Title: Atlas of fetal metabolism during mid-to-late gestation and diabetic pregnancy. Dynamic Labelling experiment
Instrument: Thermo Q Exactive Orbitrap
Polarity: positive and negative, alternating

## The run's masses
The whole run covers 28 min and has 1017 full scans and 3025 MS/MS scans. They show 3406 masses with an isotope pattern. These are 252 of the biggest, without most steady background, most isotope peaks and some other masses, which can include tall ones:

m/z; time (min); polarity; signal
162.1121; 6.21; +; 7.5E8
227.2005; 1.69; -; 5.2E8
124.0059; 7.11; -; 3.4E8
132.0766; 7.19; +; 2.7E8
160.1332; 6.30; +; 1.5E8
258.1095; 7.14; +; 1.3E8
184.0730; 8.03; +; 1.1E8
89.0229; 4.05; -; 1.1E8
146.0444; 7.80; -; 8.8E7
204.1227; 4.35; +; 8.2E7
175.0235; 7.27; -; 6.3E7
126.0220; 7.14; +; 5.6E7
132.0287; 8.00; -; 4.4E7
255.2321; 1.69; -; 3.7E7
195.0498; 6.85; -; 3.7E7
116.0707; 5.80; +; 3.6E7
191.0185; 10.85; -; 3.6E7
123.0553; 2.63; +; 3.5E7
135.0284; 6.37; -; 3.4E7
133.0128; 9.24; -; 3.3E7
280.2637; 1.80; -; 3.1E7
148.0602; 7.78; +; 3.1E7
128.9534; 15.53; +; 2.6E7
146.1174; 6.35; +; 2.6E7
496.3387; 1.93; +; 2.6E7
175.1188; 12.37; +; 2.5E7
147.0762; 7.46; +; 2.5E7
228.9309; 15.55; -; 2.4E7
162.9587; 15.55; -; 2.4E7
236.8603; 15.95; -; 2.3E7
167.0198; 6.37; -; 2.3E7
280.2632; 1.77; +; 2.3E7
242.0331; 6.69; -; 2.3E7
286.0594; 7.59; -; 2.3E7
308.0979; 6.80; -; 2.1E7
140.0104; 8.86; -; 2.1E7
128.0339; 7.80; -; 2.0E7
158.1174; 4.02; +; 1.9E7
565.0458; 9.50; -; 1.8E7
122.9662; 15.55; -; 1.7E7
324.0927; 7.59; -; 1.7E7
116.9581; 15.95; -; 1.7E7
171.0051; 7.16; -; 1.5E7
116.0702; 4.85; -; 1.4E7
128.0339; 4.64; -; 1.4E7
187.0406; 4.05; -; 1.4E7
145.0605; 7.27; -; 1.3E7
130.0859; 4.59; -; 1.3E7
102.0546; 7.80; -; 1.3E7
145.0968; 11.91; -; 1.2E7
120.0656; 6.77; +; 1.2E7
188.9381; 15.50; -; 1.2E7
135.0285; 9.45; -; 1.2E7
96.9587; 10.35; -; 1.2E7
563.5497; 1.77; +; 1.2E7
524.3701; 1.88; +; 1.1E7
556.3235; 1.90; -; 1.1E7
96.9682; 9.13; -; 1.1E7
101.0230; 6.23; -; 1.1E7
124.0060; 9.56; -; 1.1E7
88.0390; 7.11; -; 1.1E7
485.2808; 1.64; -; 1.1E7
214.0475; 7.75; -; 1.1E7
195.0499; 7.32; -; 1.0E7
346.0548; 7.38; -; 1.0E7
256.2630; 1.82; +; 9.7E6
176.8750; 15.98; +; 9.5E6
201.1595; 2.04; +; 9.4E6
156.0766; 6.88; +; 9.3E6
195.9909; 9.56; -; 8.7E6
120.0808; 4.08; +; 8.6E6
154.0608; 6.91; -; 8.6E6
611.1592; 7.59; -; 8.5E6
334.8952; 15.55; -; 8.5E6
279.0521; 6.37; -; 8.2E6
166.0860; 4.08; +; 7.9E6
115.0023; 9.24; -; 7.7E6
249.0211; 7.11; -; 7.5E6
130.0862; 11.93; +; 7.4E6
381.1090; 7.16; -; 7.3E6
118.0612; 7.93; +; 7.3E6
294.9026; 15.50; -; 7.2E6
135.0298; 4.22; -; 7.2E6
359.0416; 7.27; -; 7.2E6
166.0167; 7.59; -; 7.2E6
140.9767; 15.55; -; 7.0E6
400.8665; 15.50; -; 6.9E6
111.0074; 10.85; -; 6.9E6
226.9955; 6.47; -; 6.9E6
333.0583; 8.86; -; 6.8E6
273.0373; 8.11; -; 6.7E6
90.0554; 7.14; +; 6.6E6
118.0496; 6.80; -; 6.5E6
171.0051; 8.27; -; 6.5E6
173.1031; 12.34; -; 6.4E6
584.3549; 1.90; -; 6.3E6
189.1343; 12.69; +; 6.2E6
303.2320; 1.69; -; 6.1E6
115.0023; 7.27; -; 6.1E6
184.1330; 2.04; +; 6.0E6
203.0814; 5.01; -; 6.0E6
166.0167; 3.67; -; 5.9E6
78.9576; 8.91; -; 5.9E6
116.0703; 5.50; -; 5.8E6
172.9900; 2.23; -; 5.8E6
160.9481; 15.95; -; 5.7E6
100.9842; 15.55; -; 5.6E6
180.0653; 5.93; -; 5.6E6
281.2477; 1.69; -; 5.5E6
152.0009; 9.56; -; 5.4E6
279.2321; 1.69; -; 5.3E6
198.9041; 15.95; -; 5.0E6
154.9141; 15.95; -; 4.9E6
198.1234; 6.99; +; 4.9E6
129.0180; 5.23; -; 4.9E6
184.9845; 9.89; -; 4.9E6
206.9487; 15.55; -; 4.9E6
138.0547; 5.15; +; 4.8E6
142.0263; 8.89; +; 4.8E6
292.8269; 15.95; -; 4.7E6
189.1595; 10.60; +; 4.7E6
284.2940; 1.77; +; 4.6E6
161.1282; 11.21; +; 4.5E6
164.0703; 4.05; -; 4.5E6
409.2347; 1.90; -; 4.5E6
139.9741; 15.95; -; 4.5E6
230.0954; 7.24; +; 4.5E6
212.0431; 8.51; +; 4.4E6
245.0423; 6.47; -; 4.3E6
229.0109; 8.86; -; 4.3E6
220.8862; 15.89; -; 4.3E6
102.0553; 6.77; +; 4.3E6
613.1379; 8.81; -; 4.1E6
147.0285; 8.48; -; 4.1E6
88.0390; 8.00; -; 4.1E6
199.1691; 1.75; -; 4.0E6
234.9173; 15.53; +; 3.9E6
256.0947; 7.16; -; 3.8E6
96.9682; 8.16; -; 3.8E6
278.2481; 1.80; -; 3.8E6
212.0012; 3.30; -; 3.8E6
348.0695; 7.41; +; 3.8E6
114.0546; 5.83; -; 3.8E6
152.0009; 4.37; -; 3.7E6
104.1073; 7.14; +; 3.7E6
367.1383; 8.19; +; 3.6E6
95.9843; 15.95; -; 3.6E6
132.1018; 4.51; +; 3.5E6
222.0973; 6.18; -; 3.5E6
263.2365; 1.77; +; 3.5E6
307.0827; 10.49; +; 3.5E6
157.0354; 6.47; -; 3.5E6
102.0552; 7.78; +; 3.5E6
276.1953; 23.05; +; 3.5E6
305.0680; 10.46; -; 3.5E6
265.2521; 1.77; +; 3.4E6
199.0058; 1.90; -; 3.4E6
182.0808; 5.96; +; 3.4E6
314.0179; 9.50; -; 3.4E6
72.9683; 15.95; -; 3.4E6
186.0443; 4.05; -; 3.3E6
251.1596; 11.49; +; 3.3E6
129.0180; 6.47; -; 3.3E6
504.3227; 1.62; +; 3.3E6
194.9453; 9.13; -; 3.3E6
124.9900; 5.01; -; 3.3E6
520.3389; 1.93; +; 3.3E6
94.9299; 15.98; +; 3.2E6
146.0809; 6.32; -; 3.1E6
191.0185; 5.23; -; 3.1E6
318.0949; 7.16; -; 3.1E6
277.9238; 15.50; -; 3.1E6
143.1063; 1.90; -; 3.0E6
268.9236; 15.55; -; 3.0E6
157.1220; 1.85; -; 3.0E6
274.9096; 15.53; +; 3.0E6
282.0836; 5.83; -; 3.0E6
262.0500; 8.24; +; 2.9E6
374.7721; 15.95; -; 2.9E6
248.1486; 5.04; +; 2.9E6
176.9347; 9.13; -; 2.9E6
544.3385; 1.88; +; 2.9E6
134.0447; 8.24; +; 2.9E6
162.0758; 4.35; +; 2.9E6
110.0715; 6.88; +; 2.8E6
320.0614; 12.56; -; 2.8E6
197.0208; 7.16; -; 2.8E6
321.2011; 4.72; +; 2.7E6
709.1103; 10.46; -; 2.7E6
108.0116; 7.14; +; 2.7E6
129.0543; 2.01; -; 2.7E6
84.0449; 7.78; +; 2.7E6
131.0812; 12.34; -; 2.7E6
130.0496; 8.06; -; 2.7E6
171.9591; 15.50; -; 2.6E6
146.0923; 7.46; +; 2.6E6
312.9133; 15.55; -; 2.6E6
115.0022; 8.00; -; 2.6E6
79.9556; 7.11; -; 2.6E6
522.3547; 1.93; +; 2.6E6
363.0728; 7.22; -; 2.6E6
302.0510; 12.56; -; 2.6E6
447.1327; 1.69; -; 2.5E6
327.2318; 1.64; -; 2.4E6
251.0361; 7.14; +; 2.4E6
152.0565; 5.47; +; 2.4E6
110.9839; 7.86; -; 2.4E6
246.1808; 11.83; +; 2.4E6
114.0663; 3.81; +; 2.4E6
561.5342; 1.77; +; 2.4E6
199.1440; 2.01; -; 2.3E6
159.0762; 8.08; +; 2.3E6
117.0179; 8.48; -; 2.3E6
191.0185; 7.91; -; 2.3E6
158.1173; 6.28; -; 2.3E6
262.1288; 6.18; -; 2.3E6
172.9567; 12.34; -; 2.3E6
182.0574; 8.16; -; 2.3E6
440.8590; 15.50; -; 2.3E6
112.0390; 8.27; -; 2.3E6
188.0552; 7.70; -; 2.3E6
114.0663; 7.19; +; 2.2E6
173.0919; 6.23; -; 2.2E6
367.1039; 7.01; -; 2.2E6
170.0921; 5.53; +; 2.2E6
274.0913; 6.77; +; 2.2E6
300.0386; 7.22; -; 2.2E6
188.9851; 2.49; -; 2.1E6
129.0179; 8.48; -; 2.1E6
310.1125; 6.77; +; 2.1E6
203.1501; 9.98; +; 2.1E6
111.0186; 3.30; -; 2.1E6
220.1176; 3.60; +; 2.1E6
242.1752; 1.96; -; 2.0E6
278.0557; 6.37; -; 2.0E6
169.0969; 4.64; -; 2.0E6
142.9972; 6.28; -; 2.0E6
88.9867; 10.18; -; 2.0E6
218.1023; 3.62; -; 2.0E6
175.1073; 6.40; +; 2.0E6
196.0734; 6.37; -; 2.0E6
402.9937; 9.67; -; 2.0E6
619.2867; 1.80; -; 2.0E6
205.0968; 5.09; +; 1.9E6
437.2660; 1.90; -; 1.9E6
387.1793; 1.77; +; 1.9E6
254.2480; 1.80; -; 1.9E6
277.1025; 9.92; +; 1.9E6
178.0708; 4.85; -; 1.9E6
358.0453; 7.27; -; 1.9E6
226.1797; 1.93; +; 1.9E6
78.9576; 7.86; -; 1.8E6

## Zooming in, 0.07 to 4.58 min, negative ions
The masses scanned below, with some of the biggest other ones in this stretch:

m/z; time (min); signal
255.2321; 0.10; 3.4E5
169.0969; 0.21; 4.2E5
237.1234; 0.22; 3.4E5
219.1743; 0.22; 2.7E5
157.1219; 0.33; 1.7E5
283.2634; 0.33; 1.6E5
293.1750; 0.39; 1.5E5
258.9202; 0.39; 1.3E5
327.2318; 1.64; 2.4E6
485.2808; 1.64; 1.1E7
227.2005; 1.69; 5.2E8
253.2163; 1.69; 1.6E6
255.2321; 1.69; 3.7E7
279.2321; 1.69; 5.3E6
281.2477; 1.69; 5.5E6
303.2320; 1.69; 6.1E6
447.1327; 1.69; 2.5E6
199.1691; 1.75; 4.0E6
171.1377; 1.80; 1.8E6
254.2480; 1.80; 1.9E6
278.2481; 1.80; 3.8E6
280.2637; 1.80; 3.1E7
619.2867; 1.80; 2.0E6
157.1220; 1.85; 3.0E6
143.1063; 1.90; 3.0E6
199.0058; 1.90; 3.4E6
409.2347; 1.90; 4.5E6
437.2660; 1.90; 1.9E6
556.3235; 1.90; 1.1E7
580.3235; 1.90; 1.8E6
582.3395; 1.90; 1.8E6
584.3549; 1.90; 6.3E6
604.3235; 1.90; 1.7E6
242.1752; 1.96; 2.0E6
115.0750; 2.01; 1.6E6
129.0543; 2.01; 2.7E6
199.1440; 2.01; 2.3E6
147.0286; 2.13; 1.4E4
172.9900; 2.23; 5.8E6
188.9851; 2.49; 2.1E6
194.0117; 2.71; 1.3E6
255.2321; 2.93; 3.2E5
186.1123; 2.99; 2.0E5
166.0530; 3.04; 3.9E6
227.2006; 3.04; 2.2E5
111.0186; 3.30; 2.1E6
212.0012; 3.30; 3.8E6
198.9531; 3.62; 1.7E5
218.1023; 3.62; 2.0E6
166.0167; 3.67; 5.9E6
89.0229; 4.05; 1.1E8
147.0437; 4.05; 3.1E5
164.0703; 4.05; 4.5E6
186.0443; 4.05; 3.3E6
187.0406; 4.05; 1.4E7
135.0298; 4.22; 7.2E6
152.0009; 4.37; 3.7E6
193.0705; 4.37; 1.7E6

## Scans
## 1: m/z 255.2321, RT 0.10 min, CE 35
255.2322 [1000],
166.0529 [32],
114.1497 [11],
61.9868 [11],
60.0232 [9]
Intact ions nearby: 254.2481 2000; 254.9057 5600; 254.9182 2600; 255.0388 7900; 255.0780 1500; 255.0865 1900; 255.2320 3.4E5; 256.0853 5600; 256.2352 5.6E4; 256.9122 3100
Tentative composition C16H31O2-.

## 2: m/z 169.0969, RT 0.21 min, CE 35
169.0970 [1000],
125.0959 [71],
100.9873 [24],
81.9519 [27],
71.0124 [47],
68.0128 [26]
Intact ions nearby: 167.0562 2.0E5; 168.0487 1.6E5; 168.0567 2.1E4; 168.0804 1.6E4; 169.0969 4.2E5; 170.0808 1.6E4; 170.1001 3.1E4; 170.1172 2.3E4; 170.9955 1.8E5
Ion formula C8H13N2O2-; adduct and structure open. This scan alone may not settle the call.

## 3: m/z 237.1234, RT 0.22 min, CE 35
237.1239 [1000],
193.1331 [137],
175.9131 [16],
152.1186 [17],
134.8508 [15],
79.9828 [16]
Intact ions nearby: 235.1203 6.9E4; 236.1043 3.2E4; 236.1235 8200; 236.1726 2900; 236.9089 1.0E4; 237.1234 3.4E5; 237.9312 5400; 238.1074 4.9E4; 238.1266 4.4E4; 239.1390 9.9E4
Tentative composition C12H17N2O3-. This scan alone may not settle the call.

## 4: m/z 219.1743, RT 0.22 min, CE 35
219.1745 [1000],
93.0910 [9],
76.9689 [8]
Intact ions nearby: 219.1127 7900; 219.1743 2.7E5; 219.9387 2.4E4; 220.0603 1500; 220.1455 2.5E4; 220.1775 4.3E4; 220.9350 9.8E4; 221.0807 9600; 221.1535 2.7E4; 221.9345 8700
Ion formula C15H23O-; adduct and structure open. This scan alone may not settle the call.

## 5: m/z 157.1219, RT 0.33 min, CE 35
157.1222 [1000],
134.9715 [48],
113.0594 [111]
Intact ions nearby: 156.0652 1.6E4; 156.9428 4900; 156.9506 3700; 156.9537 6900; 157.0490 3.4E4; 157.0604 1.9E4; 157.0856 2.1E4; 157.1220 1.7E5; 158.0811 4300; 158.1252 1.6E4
Tentative composition C9H17O2-. This scan alone may not settle the call.

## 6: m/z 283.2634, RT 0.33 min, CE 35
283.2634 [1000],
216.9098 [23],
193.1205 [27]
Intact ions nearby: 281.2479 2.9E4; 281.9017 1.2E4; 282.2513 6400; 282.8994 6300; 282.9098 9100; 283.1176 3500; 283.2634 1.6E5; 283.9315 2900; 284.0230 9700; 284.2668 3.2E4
Ion formula C18H35O2-; adduct and structure open. This scan alone may not settle the call.

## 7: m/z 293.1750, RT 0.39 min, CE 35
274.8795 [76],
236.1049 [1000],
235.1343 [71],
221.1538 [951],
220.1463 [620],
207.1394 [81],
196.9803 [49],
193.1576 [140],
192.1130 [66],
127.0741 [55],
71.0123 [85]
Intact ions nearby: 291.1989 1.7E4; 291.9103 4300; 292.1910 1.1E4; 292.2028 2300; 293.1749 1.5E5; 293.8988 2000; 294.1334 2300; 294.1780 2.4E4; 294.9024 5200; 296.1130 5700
Tentatively CC(C)(C)C1=CC(O)(CCC(=O)O)C=C(C(C)(C)C)C1=O or a related isomer (C17H26O4, [M-H]-). Likely class: Prenol lipids.
Fragment ions: 207.1394 C13H19O2-; 220.1463 C14H20O2-•; 221.1538 C14H21O2-; 235.1343 C14H19O3-; 236.1049 C13H16O4-•
Structure candidates for C17H26O4 [M-H]-, most likely first: CC(C)(C)C1=CC(O)(CCC(=O)O)C=C(C(C)(C)C)C1=O: 34%; 2-(3,5-ditert-butyl-4-hydroxyphenoxy)propanoic acid, CC(Oc1cc(C(C)(C)C)c(O)c(C(C)(C)C)c1)C(=O)O: 10%; something else: 56%

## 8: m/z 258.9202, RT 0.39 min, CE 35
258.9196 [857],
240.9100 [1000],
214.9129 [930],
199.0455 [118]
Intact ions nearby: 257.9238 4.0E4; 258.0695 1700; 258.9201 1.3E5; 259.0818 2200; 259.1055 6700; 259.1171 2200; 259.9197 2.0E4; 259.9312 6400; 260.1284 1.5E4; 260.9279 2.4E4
Likely inorganic or metal-containing ion. This scan alone may not settle the call.

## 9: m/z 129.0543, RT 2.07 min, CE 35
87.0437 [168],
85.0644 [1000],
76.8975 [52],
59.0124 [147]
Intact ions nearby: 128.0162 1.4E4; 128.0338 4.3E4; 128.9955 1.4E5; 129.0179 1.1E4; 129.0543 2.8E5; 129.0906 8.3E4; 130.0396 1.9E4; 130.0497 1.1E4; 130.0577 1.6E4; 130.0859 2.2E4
C6H9O3-; most likely C6H10O3 as [M-H]-. No structure assigned.

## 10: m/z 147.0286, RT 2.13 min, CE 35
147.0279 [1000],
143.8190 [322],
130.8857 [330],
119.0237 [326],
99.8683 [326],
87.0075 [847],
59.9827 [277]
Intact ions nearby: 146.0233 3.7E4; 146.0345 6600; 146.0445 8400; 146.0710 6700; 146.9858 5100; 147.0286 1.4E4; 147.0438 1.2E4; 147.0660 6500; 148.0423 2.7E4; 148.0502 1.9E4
Likely inorganic or metal-containing ion. The spectrum may be mixed.

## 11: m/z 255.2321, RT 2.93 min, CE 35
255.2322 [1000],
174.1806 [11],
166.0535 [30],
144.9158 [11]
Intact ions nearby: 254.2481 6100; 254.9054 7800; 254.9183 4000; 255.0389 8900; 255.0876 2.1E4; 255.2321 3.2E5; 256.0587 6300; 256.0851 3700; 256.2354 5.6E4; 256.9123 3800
Tentative composition C16H31O2-.

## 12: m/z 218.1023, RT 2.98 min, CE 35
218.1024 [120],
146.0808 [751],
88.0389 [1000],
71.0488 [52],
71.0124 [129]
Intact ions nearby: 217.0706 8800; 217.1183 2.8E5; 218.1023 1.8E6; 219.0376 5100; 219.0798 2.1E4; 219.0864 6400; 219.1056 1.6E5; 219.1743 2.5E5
pantothenic acid, CC(C)(CO)C(O)C(=O)NCCC(=O)O; C9H17NO5, [M-H]-. No standard was run.

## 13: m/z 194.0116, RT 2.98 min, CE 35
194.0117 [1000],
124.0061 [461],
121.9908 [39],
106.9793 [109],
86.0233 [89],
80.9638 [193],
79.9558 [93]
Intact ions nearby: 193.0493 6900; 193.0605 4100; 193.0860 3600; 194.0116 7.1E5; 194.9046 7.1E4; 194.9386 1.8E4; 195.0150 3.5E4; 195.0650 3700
C5H8NO5S-; most likely C5H9NO5S as [M-H]-. No structure assigned.

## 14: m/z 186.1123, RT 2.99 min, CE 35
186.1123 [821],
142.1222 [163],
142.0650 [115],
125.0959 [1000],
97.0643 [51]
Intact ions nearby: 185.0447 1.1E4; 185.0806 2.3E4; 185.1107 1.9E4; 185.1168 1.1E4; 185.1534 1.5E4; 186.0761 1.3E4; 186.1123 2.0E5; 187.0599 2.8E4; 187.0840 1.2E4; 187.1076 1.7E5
Ion formula C9H16NO3-; adduct and structure open. This scan alone may not settle the call.

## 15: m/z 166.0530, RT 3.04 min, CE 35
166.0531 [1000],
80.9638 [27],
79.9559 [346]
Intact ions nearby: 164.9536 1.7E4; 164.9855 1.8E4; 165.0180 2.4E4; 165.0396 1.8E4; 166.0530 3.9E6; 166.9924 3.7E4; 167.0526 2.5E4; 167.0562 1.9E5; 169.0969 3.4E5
Likely inorganic or metal-containing ion. This scan alone may not settle the call.

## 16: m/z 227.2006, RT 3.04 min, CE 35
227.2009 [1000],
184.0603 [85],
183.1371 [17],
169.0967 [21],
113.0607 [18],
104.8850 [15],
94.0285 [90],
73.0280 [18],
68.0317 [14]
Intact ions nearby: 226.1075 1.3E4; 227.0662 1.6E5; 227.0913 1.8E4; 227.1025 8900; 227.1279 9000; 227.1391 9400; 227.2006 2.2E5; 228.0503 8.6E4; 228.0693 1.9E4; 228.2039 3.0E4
Tentative composition C14H27O2-. The spectrum may be mixed.

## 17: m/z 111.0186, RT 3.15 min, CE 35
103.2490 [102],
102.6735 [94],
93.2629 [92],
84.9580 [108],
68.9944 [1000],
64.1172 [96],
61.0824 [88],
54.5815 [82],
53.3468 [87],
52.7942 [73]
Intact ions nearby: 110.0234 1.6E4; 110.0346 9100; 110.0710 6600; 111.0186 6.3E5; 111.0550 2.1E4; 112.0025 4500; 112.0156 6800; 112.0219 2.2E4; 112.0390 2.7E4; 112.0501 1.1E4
Likely inorganic or metal-containing ion. This scan alone may not settle the call.

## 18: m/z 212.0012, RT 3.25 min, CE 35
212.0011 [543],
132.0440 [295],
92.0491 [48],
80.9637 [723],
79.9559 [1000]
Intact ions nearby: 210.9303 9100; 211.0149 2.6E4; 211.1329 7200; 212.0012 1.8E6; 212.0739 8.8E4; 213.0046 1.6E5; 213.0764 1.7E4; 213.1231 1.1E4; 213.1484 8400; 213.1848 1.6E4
Ion formula C8H6NO4S-; adduct and structure open. This scan alone may not settle the call.

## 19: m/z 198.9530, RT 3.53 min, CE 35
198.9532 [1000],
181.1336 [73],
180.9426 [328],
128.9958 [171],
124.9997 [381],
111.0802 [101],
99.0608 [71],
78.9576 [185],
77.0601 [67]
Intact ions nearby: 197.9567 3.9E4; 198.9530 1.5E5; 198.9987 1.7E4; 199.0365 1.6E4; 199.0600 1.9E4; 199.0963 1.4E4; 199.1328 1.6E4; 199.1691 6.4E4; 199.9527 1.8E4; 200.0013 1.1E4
Mass differences fit H2O to 180.9426. The spectrum may be mixed.

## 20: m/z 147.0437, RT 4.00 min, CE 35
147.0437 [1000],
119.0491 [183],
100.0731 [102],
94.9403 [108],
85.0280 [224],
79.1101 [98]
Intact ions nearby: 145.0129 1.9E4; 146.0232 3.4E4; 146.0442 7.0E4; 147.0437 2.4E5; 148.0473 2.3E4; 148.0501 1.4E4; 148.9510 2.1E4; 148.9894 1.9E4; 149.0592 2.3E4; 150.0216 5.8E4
Ion formula C9H7O2-; adduct and structure open. This scan alone may not settle the call.

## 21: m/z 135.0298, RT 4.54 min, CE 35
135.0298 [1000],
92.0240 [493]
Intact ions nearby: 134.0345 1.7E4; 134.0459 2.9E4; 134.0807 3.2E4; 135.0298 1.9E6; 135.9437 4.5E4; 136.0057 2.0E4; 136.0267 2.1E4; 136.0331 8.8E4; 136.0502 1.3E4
Tentative composition C4H7O5-. The call may need more than this one scan.

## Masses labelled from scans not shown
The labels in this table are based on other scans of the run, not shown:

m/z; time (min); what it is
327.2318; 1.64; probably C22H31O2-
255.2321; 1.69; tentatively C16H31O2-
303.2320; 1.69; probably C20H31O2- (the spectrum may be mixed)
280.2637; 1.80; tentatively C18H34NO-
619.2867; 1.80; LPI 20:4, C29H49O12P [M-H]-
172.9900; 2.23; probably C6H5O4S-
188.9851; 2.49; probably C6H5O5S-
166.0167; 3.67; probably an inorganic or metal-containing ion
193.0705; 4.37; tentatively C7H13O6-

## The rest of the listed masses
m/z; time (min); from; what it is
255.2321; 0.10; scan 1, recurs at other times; tentatively C16H31O2- (perhaps background, or a peak's tail)
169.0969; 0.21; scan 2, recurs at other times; probably C8H13N2O2- (perhaps background, or a peak's tail)
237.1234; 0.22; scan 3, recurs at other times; tentatively C12H17N2O3- (perhaps background, or a peak's tail)
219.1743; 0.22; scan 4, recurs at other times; probably C15H23O- (perhaps background, or a peak's tail)
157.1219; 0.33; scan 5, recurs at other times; tentatively C9H17O2- (perhaps background, or a peak's tail)
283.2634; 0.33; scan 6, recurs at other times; probably C18H35O2- (perhaps background, or a peak's tail)
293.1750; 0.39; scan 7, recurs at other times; tentatively CC(C)(C)C1=CC(O)(CCC(=O)O)C=C(C(C)(C)C)C1=O or an isomer, C17H26O4 [M-H]-, usually a lab contaminant (perhaps background, or a peak's tail)
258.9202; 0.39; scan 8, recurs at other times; probably an inorganic or metal-containing ion (perhaps background, or a peak's tail)
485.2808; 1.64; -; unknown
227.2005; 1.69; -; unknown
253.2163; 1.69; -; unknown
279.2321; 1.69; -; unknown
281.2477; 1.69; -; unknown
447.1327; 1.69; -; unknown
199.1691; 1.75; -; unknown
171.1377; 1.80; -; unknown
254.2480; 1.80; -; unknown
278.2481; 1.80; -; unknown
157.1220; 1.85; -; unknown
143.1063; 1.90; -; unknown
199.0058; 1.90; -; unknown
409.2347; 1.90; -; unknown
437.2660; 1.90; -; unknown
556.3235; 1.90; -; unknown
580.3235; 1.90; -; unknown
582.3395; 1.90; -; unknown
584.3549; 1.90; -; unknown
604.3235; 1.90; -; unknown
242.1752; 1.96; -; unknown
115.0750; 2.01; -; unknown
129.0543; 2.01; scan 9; probably C6H10O3 [M-H]-
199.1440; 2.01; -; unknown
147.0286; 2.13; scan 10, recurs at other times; probably an inorganic or metal-containing ion (perhaps background, or a peak's tail)
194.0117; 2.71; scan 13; probably C5H9NO5S [M-H]-
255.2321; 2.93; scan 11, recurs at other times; tentatively C16H31O2- (perhaps background, or a peak's tail)
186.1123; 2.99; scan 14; probably C9H16NO3-
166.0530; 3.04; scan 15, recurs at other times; probably an inorganic or metal-containing ion (perhaps background, or a peak's tail)
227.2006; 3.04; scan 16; tentatively C14H27O2- (the spectrum may be mixed)
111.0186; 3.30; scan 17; probably an inorganic or metal-containing ion
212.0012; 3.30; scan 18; probably C8H6NO4S-
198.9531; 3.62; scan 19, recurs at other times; unknown (perhaps background, or a peak's tail)
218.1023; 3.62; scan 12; likely pantothenic acid, C9H17NO5 [M-H]-
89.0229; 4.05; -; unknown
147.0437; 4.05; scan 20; probably C9H7O2-
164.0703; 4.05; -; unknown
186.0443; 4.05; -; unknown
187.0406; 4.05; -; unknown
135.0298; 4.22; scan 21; tentatively C4H7O5-
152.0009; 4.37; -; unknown